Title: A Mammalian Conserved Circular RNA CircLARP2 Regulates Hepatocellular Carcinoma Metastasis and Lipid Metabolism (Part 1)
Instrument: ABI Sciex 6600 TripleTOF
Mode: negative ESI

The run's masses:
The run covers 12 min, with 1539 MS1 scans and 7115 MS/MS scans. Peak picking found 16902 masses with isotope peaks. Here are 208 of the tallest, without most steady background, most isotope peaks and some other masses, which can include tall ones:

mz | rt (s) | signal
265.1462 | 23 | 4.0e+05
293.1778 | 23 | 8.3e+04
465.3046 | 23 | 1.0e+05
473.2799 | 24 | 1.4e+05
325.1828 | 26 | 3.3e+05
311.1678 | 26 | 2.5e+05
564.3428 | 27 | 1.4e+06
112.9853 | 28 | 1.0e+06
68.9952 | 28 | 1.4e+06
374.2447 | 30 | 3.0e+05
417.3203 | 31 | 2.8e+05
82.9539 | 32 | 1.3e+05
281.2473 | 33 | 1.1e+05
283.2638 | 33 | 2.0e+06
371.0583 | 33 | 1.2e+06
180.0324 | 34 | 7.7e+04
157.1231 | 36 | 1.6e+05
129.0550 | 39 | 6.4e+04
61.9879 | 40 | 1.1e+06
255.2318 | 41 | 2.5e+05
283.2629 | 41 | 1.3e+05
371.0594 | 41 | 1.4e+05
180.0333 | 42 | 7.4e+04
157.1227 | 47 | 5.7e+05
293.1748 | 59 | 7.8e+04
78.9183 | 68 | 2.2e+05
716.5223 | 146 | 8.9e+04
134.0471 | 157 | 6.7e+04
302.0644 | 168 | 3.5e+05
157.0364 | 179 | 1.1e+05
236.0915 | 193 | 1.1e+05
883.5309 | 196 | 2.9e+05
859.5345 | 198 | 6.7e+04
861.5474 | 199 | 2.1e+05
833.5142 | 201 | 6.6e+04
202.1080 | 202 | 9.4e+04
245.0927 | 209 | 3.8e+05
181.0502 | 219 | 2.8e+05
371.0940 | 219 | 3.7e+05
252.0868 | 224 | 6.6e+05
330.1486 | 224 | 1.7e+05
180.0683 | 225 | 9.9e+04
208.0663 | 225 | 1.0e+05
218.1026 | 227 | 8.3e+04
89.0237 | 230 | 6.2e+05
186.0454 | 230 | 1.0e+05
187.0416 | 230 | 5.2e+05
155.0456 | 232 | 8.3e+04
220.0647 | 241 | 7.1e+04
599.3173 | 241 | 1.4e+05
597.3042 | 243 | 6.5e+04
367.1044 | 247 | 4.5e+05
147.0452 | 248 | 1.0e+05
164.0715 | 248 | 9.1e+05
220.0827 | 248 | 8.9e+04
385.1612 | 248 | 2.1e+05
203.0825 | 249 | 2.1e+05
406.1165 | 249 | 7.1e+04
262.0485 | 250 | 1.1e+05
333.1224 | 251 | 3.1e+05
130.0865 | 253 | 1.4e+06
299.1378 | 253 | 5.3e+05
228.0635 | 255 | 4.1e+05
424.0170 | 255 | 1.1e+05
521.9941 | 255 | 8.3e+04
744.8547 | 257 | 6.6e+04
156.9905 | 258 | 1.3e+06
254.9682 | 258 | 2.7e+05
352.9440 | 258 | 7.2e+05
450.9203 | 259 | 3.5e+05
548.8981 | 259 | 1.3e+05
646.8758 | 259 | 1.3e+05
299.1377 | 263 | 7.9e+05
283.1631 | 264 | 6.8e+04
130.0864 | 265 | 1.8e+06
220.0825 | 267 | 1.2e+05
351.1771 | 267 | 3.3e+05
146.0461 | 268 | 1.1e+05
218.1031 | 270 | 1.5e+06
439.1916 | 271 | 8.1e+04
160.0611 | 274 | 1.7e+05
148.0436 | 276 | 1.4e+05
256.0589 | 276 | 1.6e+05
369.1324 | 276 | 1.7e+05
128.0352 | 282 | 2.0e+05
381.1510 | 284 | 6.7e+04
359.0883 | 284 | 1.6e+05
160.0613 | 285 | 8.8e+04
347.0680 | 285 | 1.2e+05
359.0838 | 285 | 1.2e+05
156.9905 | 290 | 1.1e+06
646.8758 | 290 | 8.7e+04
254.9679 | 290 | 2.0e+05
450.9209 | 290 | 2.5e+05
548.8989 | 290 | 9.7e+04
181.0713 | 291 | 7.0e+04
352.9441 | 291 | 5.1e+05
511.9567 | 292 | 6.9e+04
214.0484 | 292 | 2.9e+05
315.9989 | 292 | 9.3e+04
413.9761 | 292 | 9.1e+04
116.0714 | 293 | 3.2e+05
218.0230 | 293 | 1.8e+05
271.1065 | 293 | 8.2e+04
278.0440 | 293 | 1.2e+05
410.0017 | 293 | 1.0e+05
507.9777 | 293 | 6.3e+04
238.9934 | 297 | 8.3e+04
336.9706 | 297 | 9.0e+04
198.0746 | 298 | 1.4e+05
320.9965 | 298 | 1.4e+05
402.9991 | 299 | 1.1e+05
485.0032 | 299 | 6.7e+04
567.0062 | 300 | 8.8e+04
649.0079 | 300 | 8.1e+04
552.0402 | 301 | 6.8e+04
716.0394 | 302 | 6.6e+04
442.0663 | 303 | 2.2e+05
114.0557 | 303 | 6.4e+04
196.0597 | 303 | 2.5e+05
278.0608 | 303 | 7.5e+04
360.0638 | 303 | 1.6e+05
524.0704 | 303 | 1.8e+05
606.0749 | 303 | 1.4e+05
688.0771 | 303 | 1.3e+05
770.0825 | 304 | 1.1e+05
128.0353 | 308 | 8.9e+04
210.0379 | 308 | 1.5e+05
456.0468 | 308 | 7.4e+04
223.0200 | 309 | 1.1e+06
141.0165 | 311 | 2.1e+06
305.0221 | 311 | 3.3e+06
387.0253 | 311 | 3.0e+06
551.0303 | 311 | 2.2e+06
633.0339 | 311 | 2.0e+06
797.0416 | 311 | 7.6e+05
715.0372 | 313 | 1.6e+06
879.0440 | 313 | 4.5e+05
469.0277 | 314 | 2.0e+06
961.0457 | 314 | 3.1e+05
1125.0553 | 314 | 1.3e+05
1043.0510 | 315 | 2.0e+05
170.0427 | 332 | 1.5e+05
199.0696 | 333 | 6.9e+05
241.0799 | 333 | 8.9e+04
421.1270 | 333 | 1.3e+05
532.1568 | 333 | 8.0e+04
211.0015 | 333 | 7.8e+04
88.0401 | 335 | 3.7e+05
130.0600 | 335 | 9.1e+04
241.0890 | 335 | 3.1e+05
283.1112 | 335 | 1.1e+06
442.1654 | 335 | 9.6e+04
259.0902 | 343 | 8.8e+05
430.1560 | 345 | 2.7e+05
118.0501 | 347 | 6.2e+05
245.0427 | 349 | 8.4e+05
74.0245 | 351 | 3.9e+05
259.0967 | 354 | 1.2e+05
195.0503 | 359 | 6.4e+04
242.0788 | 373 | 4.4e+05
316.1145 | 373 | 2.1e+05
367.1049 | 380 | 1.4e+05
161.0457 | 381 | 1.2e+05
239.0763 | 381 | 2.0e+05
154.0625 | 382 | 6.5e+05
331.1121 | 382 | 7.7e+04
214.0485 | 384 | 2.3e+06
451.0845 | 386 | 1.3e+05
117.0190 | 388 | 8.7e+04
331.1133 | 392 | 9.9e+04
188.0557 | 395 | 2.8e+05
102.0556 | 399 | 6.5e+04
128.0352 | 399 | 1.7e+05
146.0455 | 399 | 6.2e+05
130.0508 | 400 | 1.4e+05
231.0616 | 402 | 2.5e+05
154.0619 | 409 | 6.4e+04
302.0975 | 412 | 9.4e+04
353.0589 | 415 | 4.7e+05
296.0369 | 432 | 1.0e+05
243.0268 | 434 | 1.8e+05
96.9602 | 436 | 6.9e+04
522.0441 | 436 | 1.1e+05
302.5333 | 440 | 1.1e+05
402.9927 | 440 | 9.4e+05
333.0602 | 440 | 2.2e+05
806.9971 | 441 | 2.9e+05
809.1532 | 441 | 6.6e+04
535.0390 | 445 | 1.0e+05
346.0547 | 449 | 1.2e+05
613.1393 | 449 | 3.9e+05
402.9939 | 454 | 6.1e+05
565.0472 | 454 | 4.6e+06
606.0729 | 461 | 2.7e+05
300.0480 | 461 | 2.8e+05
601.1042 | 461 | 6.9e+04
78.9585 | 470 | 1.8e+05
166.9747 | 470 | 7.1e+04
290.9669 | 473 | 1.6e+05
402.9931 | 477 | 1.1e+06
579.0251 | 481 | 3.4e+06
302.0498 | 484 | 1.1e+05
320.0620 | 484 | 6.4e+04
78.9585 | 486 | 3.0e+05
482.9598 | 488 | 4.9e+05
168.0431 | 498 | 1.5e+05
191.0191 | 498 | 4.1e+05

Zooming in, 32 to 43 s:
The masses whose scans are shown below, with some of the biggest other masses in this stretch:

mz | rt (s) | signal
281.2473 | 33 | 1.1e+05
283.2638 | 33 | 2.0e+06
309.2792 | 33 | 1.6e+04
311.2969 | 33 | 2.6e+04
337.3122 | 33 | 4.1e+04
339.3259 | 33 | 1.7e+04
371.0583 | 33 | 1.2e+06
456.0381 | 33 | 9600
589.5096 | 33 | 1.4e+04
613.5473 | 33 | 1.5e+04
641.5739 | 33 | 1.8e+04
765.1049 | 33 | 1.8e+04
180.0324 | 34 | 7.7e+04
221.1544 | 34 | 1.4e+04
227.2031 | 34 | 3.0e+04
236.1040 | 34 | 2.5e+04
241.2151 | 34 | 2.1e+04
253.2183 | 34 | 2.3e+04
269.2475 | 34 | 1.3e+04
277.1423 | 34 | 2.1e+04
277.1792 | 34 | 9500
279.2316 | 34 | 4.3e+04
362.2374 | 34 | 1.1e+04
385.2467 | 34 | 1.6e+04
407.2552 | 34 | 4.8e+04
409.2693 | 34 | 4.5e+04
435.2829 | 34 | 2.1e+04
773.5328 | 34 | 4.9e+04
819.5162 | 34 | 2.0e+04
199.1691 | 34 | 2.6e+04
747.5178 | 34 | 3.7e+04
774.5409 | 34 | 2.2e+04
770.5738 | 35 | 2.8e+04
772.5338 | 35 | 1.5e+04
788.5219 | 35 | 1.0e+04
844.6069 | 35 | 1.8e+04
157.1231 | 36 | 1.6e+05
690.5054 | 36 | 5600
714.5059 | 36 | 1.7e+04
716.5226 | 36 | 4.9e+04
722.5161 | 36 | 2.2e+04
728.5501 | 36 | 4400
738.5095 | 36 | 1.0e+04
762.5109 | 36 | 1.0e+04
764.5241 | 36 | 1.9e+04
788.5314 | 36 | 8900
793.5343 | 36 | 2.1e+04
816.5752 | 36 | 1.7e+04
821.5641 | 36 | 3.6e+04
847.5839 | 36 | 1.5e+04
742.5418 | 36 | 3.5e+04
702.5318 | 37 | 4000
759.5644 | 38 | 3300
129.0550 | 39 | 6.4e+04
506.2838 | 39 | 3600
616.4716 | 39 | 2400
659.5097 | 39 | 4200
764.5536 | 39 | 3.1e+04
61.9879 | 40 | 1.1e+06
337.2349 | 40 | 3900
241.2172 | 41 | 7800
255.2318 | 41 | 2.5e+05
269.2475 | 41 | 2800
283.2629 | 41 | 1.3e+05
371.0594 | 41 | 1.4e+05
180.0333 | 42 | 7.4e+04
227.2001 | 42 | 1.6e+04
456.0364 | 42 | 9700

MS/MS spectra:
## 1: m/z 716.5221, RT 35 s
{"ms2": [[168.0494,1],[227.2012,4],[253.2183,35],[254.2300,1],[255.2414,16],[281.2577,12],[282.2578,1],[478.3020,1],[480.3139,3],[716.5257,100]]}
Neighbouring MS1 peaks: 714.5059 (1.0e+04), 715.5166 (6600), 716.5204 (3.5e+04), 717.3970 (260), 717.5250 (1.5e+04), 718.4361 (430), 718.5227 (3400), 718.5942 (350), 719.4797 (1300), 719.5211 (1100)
Likely formula C39H76NO8P ([M-H]-, ion C39H75NO8P-). Likely class: Glycerophospholipids.
Assigned peaks:
- 716.5257 C39H75NO8P- precursor
- 253.2183 C16H29O2-
- 227.2012 C14H27O2-

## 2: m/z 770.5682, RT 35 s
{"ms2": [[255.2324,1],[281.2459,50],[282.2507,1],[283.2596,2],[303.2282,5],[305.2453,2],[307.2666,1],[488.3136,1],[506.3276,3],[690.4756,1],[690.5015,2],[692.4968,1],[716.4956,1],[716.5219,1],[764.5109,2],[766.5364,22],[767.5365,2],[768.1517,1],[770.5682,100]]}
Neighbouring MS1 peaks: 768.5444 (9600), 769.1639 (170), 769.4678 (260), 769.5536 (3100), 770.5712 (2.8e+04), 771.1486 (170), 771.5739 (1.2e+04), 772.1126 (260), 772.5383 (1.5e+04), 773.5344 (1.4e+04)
Tentative composition C43H81NO8P-.

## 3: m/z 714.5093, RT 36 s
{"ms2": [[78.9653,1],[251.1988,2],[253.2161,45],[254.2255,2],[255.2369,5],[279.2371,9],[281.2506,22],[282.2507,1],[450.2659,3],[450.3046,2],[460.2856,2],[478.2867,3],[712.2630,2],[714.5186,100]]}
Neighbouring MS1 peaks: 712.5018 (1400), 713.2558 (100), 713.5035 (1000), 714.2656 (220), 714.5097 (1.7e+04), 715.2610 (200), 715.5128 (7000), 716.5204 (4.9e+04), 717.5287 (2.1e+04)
[M-H]- of C39H74NO8P. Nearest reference: PE 16:1_18:1; the fit is partial. Compound class: phosphatidylethanolamine.
Assigned peaks:
- 460.2856 C23H43NO6P-
- 450.2659 C21H41NO7P-
- 281.2506 C18H33O2-
- 253.2161 C16H29O2-

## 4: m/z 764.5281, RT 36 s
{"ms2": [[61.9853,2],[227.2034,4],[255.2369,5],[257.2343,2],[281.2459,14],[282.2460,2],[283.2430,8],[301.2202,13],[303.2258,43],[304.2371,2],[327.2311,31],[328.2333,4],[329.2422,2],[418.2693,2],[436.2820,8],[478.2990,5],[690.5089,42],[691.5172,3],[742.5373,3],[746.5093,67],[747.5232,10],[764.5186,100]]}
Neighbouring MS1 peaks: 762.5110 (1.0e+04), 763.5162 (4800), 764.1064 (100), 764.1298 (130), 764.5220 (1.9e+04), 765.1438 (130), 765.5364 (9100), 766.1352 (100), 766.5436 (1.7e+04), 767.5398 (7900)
A weak lead: PE 38:5, C43H76NO8P, [M-H]-. A better scan would help confirm this.
Assigned peaks:
- 764.5186 C43H75NO8P- precursor
- 746.5093 C43H73NO7P- (loss of H2O)
- 436.2820 C21H43NO6P-
- 283.2430 C21H31-
- 227.2034 C14H27O2-

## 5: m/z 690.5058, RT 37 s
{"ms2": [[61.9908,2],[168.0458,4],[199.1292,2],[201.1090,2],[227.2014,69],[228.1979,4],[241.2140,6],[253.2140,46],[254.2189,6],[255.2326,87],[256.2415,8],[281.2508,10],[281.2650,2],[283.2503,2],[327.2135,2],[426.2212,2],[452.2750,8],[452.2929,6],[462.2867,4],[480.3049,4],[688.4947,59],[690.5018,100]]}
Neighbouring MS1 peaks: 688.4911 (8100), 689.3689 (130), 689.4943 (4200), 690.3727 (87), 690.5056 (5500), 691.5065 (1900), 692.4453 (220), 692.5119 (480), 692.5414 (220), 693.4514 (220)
Likely formula C37H74NO8P ([M-H]-, ion C37H73NO8P-). Likely class: Glycerophospholipids.
Structure candidates for C37H74NO8P [M-H]-, most likely first:
- CCCCCCCCCCCCCCCC(=O)OCC(COP(=O)(O)OCCN(C)C)OC(=O)CCCCCCCCCCCCC 0.17
- CCCCCCCCCCCCCCCC(=O)OC(COC(=O)CCCCCCCCCCCCC)COP(=O)(O)OCCCCN 0.04
- CCCCCCCCCCCCCCC(=O)OCC(COP(=O)(O)OCCCCN)OC(=O)CCCCCCCCCCCCCC 0.03
- CCCCCCCCCCCCCC(=O)OCC(COP(=O)(OCC)OCCN(C)C)OC(=O)CCCCCCCCCCCCC 0.03
- something else 0.73
Assigned peaks:
- 690.5018 C37H73NO8P- precursor
- 452.2750 C21H43NO7P-
- 281.2508 C18H33O2-
- 255.2326 C16H31O2-
- 228.1979 C13H26NO2-
- 227.2014 C14H27O2-
- 168.0458 C11H6NO-

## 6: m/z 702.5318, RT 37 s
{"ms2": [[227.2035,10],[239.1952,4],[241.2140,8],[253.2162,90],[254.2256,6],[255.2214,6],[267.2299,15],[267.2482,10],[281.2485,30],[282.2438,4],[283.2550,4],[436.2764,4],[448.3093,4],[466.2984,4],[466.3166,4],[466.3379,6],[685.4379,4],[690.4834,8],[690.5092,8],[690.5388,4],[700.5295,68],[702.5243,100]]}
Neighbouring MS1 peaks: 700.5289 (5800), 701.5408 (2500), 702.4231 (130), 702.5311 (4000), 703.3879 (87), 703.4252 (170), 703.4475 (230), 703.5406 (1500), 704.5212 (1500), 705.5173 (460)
Tentative composition C39H75NO7P-. The selected precursor is its M+2 isotope peak.

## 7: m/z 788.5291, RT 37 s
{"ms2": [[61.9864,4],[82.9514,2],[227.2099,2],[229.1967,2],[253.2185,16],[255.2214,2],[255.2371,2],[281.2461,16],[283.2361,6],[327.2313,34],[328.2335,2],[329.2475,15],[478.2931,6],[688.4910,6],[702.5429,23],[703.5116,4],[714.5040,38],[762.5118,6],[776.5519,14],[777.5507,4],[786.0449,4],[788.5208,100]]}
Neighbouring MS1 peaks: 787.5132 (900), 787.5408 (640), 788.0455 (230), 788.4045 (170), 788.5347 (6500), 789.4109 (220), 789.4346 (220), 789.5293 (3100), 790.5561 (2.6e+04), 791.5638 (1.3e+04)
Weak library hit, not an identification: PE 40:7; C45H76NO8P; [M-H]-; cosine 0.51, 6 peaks.

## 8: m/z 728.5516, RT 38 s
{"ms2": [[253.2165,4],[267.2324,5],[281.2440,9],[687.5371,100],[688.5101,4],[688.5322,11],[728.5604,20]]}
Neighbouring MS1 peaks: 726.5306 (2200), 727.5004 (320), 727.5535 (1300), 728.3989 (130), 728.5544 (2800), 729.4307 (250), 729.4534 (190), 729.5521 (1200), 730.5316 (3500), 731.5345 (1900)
Tentative composition C41H77NO7P-. The selected precursor is its M+2 isotope peak.

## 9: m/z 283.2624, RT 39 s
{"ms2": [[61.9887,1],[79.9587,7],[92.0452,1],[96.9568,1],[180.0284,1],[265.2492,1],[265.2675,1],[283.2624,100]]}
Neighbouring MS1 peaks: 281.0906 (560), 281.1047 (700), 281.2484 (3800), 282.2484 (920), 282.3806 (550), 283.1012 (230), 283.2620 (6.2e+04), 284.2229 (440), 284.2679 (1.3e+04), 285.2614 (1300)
Composition C18H35O2-; not identified further. A better scan would help confirm this.

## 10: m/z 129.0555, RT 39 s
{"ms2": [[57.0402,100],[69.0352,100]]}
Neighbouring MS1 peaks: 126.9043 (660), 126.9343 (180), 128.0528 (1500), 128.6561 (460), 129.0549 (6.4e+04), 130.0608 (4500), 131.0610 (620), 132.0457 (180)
Composition C6H9O3-; not identified further. A better scan would help confirm this.
Assigned peaks:
- 69.0352 C4H5O- (loss of C2H4O2)

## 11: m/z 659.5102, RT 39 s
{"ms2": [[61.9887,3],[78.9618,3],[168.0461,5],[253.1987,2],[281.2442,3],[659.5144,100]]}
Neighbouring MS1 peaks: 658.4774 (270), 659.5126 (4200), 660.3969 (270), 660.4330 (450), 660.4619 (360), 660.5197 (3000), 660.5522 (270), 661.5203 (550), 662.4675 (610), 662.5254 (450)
Tentative composition C36H72N2O6P-. A better scan would help confirm this.
Assigned peaks:
- 659.5144 C36H72N2O6P- precursor
- 168.0461 C11H6NO-

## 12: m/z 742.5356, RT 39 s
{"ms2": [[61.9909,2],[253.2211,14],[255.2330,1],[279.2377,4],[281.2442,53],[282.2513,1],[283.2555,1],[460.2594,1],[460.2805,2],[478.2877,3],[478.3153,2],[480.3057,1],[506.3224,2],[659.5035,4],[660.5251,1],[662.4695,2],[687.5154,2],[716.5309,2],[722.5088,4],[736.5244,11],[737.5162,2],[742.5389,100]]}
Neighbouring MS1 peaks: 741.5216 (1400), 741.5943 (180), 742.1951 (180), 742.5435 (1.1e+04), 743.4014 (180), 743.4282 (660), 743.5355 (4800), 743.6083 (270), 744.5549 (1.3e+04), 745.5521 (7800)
Composition C41H77NO8P-; not identified further.

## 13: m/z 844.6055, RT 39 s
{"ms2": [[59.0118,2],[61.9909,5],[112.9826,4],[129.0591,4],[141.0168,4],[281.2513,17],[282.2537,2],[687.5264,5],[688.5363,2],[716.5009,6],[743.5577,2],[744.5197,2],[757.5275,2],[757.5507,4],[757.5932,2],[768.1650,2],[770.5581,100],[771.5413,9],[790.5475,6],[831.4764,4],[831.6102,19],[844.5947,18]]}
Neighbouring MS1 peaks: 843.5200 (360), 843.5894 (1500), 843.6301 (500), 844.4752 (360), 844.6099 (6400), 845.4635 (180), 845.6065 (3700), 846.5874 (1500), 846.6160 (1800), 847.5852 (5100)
Composition C46H87NO10P-; not identified further. Much of the strong signal is not assigned to this ion.

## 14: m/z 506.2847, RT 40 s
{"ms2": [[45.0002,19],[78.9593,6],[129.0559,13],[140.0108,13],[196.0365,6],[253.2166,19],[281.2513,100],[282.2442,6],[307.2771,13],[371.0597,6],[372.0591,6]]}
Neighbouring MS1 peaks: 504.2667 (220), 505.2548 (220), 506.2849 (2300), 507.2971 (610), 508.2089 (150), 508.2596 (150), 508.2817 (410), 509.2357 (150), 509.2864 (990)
Composition C24H45NO8P-; not identified further. A better scan would help confirm this.

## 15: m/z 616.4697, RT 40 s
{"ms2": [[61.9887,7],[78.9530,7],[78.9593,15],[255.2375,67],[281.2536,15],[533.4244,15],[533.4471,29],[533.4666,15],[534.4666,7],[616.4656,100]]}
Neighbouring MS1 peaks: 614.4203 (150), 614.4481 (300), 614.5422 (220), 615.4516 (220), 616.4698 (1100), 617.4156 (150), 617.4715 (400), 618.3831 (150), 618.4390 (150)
Tentative composition C34H67NO6P-.

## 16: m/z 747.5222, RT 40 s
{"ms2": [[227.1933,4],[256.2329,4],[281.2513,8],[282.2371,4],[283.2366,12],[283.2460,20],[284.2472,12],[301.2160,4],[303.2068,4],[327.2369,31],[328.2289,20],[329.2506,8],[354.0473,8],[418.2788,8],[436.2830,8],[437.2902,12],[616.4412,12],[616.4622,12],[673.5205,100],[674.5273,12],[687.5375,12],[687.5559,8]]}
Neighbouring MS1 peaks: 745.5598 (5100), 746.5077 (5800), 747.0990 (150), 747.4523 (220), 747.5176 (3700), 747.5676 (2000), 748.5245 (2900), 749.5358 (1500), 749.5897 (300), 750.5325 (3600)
Tentative composition C40H76O10P-.
Assigned peaks:
- 673.5205 C38H74O7P- (loss of C2H2O3)
- 437.2902 C25H41O6-
- 329.2506 C22H33O2-
- 301.2160 C20H29O2-

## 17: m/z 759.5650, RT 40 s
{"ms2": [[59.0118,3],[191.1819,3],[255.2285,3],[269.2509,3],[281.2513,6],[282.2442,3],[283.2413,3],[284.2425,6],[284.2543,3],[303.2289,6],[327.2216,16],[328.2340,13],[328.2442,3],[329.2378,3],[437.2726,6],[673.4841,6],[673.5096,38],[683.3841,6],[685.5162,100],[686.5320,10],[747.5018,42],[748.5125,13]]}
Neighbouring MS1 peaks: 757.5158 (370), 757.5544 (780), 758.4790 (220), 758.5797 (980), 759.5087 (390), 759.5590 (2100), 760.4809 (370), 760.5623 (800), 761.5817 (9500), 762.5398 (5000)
Tentative composition C41H80N2O8P-.
Assigned peaks:
- 685.5162 C39H74O7P- (loss of C2H6N2O)
- 673.5096 C40H70N2O4P-
- 673.4841 C37H70O8P- (loss of C4H10N2)
- 303.2289 C15H31N2O4-

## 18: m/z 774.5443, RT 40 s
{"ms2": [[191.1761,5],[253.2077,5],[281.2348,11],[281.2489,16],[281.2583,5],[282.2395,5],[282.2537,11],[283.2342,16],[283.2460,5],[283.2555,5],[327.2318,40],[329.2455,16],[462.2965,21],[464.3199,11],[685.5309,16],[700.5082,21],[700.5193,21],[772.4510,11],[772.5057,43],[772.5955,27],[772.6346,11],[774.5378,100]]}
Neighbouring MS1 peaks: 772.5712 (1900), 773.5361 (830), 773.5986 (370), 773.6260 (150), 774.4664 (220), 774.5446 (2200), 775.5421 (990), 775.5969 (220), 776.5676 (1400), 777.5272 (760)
Tentative composition C45H77NO7P-.

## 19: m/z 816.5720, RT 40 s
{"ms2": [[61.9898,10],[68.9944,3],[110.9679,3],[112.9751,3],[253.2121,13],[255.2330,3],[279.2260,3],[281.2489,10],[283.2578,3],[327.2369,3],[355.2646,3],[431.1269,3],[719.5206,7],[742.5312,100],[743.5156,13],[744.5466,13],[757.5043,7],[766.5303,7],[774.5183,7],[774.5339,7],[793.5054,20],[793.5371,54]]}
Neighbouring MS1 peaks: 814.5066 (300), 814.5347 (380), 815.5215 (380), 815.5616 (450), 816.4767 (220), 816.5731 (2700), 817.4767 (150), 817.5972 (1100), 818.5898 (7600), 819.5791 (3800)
Composition C44H83NO10P-; not identified further. Much of the strong signal is not assigned to this ion.

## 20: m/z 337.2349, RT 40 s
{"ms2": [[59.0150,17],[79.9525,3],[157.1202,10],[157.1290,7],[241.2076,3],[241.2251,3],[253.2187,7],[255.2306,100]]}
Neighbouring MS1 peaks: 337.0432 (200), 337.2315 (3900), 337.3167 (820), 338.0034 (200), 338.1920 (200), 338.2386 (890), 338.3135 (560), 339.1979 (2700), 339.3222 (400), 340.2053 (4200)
Tentative composition C18H34NaO4-. Another ion of the same compound would help confirm this.

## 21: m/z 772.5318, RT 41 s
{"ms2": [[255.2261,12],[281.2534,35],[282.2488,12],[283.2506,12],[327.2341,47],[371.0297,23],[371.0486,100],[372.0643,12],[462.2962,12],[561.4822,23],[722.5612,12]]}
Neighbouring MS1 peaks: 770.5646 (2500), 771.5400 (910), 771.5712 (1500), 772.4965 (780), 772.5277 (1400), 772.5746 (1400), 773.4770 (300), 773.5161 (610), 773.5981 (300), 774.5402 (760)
Tentative composition C45H75NO7P-. A better scan would help confirm this. The spectrum may be mixed.

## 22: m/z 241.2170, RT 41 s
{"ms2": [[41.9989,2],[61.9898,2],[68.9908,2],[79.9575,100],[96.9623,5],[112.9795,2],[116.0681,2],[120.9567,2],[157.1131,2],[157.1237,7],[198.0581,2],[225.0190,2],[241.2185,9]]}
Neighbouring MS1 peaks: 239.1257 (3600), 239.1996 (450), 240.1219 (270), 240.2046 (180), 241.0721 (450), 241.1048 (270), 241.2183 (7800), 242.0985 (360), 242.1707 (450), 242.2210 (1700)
Tentative composition C15H29O2-. A better scan would help confirm this. Much of the strong signal is not assigned to this ion.

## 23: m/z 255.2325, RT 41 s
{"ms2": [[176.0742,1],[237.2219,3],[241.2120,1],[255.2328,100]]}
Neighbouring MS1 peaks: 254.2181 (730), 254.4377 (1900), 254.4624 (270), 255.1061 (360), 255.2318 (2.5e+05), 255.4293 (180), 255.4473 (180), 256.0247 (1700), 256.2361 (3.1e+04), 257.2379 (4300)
Composition C16H31O2-; not identified further.
Assigned peaks:
- 255.2328 C16H31O2- precursor
- 237.2219 C16H29O- (loss of H2O)

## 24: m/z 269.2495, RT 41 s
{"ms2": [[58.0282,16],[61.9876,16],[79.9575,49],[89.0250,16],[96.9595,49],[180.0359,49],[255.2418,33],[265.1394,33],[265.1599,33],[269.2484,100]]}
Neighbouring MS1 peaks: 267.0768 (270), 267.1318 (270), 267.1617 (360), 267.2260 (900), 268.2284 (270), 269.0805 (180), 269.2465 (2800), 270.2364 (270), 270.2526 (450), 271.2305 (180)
Composition C17H33O2-; not identified further. A better scan would help confirm this. Much of the strong signal is not assigned to this ion.

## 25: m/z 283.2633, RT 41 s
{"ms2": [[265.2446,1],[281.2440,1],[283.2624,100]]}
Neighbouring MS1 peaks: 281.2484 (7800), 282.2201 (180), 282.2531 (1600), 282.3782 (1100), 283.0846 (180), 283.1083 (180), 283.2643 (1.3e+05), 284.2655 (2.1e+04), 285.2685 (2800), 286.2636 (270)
Tentative composition C18H35O2-. A better scan would help confirm this.

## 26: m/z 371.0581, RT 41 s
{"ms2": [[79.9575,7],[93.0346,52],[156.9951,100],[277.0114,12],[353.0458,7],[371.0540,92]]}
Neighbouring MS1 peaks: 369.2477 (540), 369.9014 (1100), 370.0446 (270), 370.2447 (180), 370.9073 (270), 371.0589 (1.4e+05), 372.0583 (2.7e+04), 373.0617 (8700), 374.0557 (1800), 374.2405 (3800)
Candidate ion formulas, none certain: C14H15N2O8S-, score 0.16; C11H19N2O8S2-, score 0.09.

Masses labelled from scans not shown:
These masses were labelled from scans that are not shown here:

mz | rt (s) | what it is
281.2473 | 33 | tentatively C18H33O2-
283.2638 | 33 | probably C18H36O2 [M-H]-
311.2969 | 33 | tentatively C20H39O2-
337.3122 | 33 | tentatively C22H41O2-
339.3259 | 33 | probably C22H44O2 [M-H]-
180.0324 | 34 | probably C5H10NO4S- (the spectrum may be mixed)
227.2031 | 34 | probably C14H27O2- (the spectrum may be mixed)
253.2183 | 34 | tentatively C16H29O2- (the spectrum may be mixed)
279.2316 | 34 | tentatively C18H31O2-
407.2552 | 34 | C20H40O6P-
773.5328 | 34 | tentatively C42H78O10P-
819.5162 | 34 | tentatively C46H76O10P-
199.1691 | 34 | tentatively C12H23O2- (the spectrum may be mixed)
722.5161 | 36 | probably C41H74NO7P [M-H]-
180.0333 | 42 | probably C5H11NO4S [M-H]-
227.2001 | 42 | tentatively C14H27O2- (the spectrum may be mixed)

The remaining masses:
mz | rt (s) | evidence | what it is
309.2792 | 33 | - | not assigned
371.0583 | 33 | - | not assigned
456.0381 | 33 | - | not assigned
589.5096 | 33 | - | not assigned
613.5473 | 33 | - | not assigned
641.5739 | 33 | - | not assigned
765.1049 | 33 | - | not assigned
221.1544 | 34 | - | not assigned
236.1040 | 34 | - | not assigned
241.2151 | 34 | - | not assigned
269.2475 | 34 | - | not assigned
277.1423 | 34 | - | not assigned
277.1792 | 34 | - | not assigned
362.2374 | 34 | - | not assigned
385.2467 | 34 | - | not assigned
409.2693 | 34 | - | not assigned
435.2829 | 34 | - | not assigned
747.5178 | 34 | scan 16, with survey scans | probably an isotope peak of 746.5125, and not the ion that its scan alone suggests
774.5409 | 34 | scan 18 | tentatively C45H77NO7P-
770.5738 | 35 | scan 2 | tentatively C43H81NO8P-
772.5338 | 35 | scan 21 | tentatively C45H75NO7P- (the spectrum may be mixed)
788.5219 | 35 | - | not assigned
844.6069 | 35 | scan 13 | probably C46H87NO10P- (the spectrum may be mixed)
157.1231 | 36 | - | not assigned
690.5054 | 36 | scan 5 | probably C37H74NO8P [M-H]-
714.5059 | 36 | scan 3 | tentatively PE 16:1_18:1 or an isomer, C39H74NO8P [M-H]-
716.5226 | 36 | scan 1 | probably C39H76NO8P [M-H]-
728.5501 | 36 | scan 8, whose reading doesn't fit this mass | not assigned
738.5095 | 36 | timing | probably [M+Na-2H]- of the molecule that gives 716.5226 (C39H76NO8P)
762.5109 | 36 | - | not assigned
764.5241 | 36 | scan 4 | tentatively PE 38:5, C43H76NO8P [M-H]-
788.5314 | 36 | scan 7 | not assigned
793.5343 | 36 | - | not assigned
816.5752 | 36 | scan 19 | probably C44H83NO10P- (the spectrum may be mixed)
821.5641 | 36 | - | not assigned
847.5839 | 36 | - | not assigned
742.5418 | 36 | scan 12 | probably C41H77NO8P-
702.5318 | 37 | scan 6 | perhaps an isotope peak of C39H75NO7P-
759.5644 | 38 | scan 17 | tentatively C41H80N2O8P-
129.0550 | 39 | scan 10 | probably C6H9O3-
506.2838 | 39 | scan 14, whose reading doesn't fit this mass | not assigned
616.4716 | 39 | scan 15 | tentatively C34H67NO6P-
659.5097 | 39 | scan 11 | tentatively C36H72N2O6P-
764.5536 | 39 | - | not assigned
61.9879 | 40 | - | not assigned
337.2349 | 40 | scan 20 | tentatively C18H34NaO4-
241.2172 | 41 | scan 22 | tentatively C15H29O2- (the spectrum may be mixed)
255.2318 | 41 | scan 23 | C16H31O2-
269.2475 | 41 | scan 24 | probably C17H33O2- (the spectrum may be mixed)
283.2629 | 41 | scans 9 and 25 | probably C18H35O2-
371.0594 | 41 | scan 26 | not assigned
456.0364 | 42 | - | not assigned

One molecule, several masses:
- At 36 s, 2 masses probably come from one molecule, C39H76NO8P: 716.5226 [M-H]- and 738.5095 [M+Na-2H]-.